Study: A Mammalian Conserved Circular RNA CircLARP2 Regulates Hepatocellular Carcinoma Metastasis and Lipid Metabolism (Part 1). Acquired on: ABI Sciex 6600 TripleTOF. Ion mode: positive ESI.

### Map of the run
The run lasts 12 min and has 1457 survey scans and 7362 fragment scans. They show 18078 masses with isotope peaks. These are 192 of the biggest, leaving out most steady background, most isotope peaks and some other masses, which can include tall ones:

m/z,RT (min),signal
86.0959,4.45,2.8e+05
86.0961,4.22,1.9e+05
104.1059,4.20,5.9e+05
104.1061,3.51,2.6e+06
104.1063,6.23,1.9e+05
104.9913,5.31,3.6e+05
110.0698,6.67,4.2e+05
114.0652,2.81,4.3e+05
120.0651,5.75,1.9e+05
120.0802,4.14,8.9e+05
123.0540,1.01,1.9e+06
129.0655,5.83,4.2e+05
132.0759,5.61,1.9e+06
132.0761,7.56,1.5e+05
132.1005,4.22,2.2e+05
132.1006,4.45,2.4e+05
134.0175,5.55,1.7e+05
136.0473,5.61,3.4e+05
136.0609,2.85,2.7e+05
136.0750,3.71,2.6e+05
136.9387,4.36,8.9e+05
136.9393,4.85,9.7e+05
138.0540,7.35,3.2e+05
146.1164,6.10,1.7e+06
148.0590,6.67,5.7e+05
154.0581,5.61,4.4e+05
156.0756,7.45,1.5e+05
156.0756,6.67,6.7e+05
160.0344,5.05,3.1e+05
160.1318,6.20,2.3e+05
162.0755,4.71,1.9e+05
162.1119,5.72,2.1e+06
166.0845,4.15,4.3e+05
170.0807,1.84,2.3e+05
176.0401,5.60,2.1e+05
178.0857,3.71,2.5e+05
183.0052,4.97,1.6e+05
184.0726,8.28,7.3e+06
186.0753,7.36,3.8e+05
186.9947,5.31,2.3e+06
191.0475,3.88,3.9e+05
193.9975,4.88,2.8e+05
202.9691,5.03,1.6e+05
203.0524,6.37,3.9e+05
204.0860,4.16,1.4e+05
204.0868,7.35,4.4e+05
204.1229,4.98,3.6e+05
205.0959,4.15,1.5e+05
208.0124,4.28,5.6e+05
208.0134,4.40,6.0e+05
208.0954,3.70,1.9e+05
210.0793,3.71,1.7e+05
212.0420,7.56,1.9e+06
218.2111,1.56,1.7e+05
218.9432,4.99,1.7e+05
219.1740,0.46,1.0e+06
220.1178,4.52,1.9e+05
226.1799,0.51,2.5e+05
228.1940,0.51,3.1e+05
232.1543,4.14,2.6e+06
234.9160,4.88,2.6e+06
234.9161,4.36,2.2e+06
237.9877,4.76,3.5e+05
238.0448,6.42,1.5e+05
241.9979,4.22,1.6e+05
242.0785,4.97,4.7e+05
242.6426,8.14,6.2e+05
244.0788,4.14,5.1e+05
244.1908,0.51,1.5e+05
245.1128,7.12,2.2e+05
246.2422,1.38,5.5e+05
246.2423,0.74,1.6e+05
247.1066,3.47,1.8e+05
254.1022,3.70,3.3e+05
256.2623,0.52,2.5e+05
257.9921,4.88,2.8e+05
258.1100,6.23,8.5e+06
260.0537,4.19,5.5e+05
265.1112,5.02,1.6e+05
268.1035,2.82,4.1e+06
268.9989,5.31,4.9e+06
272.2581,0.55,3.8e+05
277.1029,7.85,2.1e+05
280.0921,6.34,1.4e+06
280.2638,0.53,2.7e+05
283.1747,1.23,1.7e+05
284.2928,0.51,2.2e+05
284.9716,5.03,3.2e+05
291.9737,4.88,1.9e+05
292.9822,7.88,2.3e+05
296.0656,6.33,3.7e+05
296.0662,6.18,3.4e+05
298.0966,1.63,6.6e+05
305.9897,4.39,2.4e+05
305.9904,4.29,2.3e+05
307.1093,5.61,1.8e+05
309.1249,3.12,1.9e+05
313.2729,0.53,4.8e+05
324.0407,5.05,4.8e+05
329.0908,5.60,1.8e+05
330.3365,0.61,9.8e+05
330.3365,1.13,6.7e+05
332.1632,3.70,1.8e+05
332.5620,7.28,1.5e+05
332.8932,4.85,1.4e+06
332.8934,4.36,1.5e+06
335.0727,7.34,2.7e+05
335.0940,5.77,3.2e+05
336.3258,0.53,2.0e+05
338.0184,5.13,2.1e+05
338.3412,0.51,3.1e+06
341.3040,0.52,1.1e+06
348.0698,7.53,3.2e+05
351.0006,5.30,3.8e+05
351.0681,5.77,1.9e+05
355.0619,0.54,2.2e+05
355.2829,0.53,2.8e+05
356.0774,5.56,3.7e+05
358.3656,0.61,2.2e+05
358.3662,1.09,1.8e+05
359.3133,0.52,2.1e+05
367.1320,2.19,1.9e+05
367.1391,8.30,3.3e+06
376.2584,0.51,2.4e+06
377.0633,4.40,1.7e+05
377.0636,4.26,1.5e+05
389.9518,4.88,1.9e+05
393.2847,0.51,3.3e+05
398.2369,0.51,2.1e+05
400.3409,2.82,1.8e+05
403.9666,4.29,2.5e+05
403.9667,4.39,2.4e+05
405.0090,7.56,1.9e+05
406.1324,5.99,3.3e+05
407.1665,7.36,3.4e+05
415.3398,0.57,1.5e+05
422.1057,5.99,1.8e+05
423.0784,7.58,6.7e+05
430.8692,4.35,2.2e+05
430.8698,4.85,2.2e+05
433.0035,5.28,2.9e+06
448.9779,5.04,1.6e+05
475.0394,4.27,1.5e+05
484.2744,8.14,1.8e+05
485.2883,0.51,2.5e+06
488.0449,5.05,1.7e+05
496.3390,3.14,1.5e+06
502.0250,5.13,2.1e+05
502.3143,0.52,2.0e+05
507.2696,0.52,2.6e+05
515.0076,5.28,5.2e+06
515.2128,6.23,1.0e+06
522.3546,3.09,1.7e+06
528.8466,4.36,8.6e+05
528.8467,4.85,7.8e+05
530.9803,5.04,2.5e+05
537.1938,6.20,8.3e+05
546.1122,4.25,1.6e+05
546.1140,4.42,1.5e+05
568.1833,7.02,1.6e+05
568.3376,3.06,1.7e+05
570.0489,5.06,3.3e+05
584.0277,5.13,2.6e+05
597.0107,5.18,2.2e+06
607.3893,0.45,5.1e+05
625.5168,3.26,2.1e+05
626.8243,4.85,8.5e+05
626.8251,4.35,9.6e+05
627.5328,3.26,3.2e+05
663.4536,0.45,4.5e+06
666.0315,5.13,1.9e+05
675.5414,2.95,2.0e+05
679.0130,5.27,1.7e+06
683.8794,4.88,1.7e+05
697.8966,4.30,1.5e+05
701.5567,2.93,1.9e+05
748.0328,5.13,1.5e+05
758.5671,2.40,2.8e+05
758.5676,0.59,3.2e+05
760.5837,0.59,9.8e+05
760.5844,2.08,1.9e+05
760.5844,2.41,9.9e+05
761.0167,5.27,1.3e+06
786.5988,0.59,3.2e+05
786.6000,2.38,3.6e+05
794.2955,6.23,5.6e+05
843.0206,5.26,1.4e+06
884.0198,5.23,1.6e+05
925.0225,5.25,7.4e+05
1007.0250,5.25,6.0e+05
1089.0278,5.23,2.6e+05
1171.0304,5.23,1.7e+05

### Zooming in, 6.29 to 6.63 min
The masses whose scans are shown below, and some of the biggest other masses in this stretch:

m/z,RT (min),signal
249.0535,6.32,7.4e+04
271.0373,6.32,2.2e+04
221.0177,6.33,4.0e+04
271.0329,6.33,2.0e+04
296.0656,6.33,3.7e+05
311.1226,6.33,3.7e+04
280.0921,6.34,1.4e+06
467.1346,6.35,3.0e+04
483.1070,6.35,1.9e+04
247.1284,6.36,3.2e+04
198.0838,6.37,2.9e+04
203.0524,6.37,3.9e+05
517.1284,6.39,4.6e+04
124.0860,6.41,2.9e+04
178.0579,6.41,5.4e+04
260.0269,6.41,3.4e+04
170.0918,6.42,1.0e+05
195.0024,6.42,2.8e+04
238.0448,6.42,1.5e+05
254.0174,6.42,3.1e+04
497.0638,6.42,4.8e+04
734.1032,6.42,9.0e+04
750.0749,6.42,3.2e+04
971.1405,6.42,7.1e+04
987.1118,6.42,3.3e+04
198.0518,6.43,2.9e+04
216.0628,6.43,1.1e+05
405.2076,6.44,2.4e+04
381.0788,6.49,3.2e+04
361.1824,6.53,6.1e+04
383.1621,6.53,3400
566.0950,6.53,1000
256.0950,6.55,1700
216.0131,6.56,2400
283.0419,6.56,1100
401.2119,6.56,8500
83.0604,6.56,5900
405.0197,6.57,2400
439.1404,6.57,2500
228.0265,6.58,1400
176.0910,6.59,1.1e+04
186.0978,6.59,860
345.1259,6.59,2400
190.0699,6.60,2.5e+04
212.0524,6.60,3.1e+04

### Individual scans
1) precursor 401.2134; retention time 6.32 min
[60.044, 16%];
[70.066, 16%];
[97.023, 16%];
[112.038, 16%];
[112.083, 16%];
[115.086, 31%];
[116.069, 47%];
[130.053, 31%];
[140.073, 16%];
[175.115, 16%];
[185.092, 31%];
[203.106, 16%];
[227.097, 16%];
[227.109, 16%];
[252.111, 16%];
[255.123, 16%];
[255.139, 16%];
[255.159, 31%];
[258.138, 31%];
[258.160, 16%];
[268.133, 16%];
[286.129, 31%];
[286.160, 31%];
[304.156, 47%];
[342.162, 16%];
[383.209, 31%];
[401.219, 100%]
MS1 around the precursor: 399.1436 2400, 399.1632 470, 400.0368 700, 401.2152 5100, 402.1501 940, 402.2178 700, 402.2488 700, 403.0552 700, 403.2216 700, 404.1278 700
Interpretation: Ion C16H29N6O6+, likely [M+H]+ of C16H28N6O6; structure open. This scan alone may not settle the call.
Peak assignments: 401.219 = C16H29N6O6+ precursor; 342.162 = C15H24N3O6+ (CH5N3 lost); 258.160 = C15H20N3O+; 255.139 = C6H19N6O5+; 227.097 = C5H15N4O6+; 185.092 = C8H13N2O3+; 115.086 = C5H11N2O+; 112.038 = C5H6NO2+; 70.066 = C4H8N+; 60.044 = C2H6NO+

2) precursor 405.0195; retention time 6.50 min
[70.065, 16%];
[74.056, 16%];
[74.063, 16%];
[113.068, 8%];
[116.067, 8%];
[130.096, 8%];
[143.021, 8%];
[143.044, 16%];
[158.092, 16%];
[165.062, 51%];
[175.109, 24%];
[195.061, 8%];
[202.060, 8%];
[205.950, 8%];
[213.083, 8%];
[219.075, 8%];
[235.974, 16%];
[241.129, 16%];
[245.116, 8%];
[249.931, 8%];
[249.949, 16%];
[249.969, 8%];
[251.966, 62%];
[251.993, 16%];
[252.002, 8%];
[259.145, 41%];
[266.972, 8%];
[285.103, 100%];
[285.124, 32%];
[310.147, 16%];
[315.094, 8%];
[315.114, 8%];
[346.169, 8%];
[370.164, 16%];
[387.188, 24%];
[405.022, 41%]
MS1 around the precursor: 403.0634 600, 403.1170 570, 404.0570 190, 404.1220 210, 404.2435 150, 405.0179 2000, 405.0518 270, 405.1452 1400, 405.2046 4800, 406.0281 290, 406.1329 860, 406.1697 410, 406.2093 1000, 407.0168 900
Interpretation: Low-mass fragments fit 143.044 C5H7N2O3+, 130.096 C5H12N3O+, 70.065 C4H8N+. The spectrum may be mixed.

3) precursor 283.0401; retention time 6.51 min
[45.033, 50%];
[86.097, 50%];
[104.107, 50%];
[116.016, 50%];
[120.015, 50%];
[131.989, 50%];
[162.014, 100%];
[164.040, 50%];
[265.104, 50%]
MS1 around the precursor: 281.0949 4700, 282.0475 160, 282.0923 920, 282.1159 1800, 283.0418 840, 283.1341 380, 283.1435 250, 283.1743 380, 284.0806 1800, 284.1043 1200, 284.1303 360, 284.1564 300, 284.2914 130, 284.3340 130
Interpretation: Ion formula probably C8H15N2O5S2+. This scan alone may not settle the call. The spectrum may be mixed.
Peak assignments: 116.016 = C4H6NOS+; 104.107 = C5H14NO+; 86.097 = C5H12N+; 45.033 = C2H5O+

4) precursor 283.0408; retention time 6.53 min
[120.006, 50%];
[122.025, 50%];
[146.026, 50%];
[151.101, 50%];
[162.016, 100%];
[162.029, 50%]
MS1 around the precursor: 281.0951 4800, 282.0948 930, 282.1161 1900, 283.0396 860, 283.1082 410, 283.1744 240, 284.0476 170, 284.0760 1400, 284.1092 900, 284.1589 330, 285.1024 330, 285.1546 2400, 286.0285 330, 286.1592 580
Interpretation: [M+H]+ of C8H14N2O5S2; best candidate, uncertain: n-monoacetylcystine, CC(=O)NC(CSSCC(N)C(=O)O)C(=O)O. This scan alone may not settle the call. The spectrum may be mixed.
Structure candidates for C8H14N2O5S2 [M+H]+, most likely first: n-monoacetylcystine, CC(=O)NC(CSSCC(N)C(=O)O)C(=O)O (53%); other (47%)
Peak assignments: 146.026 = C5H8NO2S+; 122.025 = C6H4NO2+

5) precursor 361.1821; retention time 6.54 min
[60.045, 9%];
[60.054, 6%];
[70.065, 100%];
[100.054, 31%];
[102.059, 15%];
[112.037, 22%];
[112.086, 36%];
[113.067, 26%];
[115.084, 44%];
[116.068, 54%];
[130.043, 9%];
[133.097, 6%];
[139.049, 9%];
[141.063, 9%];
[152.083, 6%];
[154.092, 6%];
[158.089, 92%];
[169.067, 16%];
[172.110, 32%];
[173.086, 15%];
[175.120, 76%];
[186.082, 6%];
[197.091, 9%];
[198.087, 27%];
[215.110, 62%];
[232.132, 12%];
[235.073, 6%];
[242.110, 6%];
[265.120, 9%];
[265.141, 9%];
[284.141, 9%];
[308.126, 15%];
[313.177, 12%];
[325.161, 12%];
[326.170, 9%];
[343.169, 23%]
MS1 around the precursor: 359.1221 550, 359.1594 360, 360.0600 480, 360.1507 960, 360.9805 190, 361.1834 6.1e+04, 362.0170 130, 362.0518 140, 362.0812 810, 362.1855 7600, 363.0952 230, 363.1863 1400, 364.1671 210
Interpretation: Ion C13H25N6O6+, likely [M+H]+ of C13H24N6O6; structure open.
Peak assignments: 343.169 = C13H23N6O5+ (H2O lost); 325.161 = C13H21N6O4+ (2 H2O lost); 242.110 = C5H16N5O6+; 235.073 = C11H11N2O4+; 198.087 = C8H12N3O3+; 197.091 = C9H13N2O3+; 133.097 = C5H13N2O2+; 112.086 = C5H10N3+; 70.065 = C4H8N+; 60.045 = C2H6NO+

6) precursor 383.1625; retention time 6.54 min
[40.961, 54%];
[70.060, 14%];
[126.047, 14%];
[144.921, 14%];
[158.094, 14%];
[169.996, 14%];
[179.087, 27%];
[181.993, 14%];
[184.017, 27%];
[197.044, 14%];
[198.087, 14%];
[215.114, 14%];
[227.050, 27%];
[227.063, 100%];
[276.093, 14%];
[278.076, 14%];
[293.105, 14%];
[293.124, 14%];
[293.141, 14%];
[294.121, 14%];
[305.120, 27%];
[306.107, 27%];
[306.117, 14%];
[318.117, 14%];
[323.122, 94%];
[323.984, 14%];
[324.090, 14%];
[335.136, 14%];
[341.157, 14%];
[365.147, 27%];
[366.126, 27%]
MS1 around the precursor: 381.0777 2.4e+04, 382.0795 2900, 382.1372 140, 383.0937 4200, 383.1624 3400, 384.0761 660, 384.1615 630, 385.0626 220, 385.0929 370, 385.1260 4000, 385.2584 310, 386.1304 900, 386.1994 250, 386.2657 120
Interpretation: Elutes with scan 5, and the two masses fit one molecule, C13H24N6O6, as [M+H]+ there and [M+Na]+ here. The ion is then C13H24N6NaO6+.
Peak assignments: 324.090 = C10H15N5NaO6+ (C3H9N lost); 306.107 = C12H17N3NaO5+ (CH7N3O lost); 294.121 = C12H16N5O4+; 278.076 = C10H13N3NaO5+; 227.063 = C7H12N2NaO5+; 158.094 = C9H13NNa+

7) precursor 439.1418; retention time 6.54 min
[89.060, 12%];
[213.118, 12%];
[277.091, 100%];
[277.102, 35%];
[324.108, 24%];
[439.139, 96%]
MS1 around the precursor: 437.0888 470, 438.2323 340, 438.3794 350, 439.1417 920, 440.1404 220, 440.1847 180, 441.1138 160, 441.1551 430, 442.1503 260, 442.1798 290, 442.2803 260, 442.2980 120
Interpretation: Precursor loses C6H10O5 to 277.091. Low-mass fragments fit 89.060 C4H9O2+.

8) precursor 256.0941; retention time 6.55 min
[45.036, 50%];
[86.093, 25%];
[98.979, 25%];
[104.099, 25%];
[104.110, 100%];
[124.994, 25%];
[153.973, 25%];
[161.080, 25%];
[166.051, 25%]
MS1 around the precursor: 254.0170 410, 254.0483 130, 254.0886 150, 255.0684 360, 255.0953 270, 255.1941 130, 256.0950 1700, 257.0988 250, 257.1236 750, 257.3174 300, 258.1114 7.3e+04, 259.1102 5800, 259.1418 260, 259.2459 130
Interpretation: Ion formula probably C8H19NO6P+. Much of the strong signal is not assigned to this ion.

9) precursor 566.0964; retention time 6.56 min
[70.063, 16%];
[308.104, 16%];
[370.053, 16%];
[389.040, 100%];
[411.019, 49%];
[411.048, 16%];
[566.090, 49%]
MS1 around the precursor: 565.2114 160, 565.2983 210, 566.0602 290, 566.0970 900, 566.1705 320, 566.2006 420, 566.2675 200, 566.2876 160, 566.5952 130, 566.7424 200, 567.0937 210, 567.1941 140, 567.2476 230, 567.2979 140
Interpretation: Tentative formulas, best first: C27H20NO13+, score 0.09. The spectrum may be mixed.

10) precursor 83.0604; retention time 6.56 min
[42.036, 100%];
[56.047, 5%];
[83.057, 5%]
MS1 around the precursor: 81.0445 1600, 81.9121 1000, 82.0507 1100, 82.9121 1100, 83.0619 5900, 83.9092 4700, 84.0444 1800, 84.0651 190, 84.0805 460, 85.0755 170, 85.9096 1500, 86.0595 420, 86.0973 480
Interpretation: The ion is C4H7N2+. This scan alone may not settle the call. Much of the strong signal is not assigned to this ion.

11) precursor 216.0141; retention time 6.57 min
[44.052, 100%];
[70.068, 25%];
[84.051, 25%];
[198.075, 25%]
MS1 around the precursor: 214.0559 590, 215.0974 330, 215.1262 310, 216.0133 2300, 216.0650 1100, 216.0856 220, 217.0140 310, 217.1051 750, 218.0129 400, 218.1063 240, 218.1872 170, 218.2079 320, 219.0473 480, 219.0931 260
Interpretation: Ion formula probably C6H8KN3NaO2+. This ion alone may not settle the call. Much of the strong signal is not assigned to this ion.

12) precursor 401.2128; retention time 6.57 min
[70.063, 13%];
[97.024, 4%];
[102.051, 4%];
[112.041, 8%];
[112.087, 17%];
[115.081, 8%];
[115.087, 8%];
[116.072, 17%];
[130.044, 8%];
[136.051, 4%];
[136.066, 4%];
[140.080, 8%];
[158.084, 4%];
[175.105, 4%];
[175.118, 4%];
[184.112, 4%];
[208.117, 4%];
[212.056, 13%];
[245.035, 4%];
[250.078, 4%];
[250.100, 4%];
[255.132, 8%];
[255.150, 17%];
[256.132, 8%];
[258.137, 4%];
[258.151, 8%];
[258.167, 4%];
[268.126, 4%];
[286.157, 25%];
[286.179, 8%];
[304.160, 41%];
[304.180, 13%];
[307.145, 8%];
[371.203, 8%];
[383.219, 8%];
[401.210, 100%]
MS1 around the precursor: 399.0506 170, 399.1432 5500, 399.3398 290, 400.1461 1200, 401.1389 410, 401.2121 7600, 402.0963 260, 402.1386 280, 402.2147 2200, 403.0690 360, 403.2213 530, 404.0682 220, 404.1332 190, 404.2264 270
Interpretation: Precursor loses CH2O to 371.203. Low-mass fragments fit 116.072 C5H10NO2+, 115.087 C5H11N2O+.

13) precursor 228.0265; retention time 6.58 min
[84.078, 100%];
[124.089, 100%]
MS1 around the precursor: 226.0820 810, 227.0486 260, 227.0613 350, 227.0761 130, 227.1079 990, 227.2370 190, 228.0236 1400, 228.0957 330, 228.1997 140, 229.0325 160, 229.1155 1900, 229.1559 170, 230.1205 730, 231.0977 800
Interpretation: Ion formula probably C5H11NO7P+. This scan alone may not settle the call. Much of the strong signal is not assigned to this ion.

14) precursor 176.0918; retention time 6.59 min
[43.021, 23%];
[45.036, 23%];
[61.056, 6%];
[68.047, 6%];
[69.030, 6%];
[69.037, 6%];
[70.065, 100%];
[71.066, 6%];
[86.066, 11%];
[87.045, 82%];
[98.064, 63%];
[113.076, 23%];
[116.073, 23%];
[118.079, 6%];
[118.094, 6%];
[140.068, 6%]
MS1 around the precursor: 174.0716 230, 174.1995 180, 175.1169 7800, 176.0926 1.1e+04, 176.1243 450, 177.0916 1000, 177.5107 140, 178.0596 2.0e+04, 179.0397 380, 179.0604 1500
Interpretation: Ion formula probably C7H14NO4+. This spectrum alone may not be enough to confirm it.
Structure candidates for C7H13NO4 [M+H]+, most likely first: Spermidic acid, O=C(O)CCCNCCC(=O)O (37%); other (63%)
Peak assignments: 87.045 = C4H7O2+ (C3H7NO2 lost); 70.065 = C4H8N+

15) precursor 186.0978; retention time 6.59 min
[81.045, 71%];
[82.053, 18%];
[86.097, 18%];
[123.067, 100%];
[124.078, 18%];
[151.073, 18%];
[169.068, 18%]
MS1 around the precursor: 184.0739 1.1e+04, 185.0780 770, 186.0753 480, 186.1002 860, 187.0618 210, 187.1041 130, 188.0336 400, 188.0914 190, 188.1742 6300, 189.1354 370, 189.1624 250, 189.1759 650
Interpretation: Tentative formulas, best first: C6H12N5O2+, score 0.85. Top candidate: [M+H]+ of C6H11N5O2. Assuming C6H12N5O2+: peaks explained: 123.067 C5H7N4+, 81.045 C4H5N2+.

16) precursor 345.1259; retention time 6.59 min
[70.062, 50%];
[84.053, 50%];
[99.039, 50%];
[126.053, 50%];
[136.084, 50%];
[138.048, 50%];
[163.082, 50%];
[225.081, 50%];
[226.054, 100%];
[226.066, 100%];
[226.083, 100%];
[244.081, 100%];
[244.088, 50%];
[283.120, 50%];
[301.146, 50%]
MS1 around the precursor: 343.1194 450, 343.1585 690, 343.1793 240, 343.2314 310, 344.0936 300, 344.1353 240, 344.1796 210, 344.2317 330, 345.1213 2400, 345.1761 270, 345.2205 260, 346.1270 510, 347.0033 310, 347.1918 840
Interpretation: Ion C12H22N2NaO8+, likely [M+Na]+ of C12H22N2O8; structure open. This ion alone may not settle the call.
Peak assignments: 226.066 = C8H13NNaO5+; 226.054 = C6H12NO8+

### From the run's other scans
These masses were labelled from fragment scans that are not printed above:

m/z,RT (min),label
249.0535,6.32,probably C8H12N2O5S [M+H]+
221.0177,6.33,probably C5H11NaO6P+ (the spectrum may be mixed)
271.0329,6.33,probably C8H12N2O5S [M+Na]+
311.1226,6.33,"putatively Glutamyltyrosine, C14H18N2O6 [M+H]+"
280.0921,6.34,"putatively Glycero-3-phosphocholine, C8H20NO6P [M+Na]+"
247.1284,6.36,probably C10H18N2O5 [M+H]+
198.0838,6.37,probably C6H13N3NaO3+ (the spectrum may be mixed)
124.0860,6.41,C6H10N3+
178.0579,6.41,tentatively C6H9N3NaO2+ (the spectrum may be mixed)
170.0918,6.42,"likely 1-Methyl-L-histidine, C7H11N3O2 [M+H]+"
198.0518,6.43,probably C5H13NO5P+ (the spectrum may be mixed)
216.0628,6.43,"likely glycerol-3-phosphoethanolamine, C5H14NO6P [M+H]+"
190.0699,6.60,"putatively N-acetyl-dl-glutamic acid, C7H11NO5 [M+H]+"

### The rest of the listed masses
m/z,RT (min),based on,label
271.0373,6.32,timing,probably [M+Na]+ of the molecule that gives 249.0535 (C8H12N2O5S)
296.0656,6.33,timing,probably [M+K]+ of the molecule that gives 280.0921 (putatively Glycero-3-phosphocholine)
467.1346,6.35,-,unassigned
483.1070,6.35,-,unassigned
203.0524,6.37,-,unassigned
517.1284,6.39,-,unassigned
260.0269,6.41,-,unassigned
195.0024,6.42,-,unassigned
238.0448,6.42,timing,probably [M+Na]+ of the molecule that gives 216.0628 (likely glycerol-3-phosphoethanolamine)
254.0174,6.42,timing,probably [M+K]+ of the molecule that gives 216.0628 (likely glycerol-3-phosphoethanolamine)
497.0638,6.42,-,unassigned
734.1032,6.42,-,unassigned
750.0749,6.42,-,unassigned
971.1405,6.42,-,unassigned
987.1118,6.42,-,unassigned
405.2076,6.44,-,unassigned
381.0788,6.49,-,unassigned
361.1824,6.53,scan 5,probably C13H24N6O6 [M+H]+
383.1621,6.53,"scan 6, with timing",probably [M+Na]+ of the molecule that gives 361.1824 (C13H24N6O6)
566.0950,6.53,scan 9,unassigned
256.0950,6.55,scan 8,tentatively C8H19NO6P+ (the spectrum may be mixed)
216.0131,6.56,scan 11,tentatively C6H8KN3NaO2+ (the spectrum may be mixed)
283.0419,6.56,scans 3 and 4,"tentatively n-monoacetylcystine, C8H14N2O5S2 [M+H]+ (the spectrum may be mixed)"
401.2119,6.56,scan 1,probably C16H28N6O6 [M+H]+
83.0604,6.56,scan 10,probably C4H7N2+ (the spectrum may be mixed)
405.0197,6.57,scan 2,unassigned
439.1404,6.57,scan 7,unassigned
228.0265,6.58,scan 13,tentatively C5H11NO7P+ (the spectrum may be mixed)
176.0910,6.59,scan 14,tentatively C7H14NO4+
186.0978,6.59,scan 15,unassigned
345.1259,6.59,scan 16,probably C12H22N2O8 [M+Na]+
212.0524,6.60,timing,probably [M+Na]+ of the molecule that gives 190.0699 (putatively N-acetyl-dl-glutamic acid)

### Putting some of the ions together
- At 6.32 min, 2 masses probably come from one molecule, C8H12N2O5S: 249.0535 [M+H]+ and 271.0373 [M+Na]+.
- At 6.34 min, 2 masses probably come from one molecule, putatively Glycero-3-phosphocholine (C8H20NO6P): 280.0921 [M+Na]+ and 296.0656 [M+K]+.
- At 6.43 min, 3 masses probably come from one molecule, likely glycerol-3-phosphoethanolamine (C5H14NO6P): 216.0628 [M+H]+, 238.0448 [M+Na]+ and 254.0174 [M+K]+.
- At 6.53 min, 2 masses probably come from one molecule, C13H24N6O6: 361.1824 [M+H]+ and 383.1621 [M+Na]+.
- At 6.60 min, 2 masses probably come from one molecule, putatively N-acetyl-dl-glutamic acid (C7H11NO5): 190.0699 [M+H]+ and 212.0524 [M+Na]+.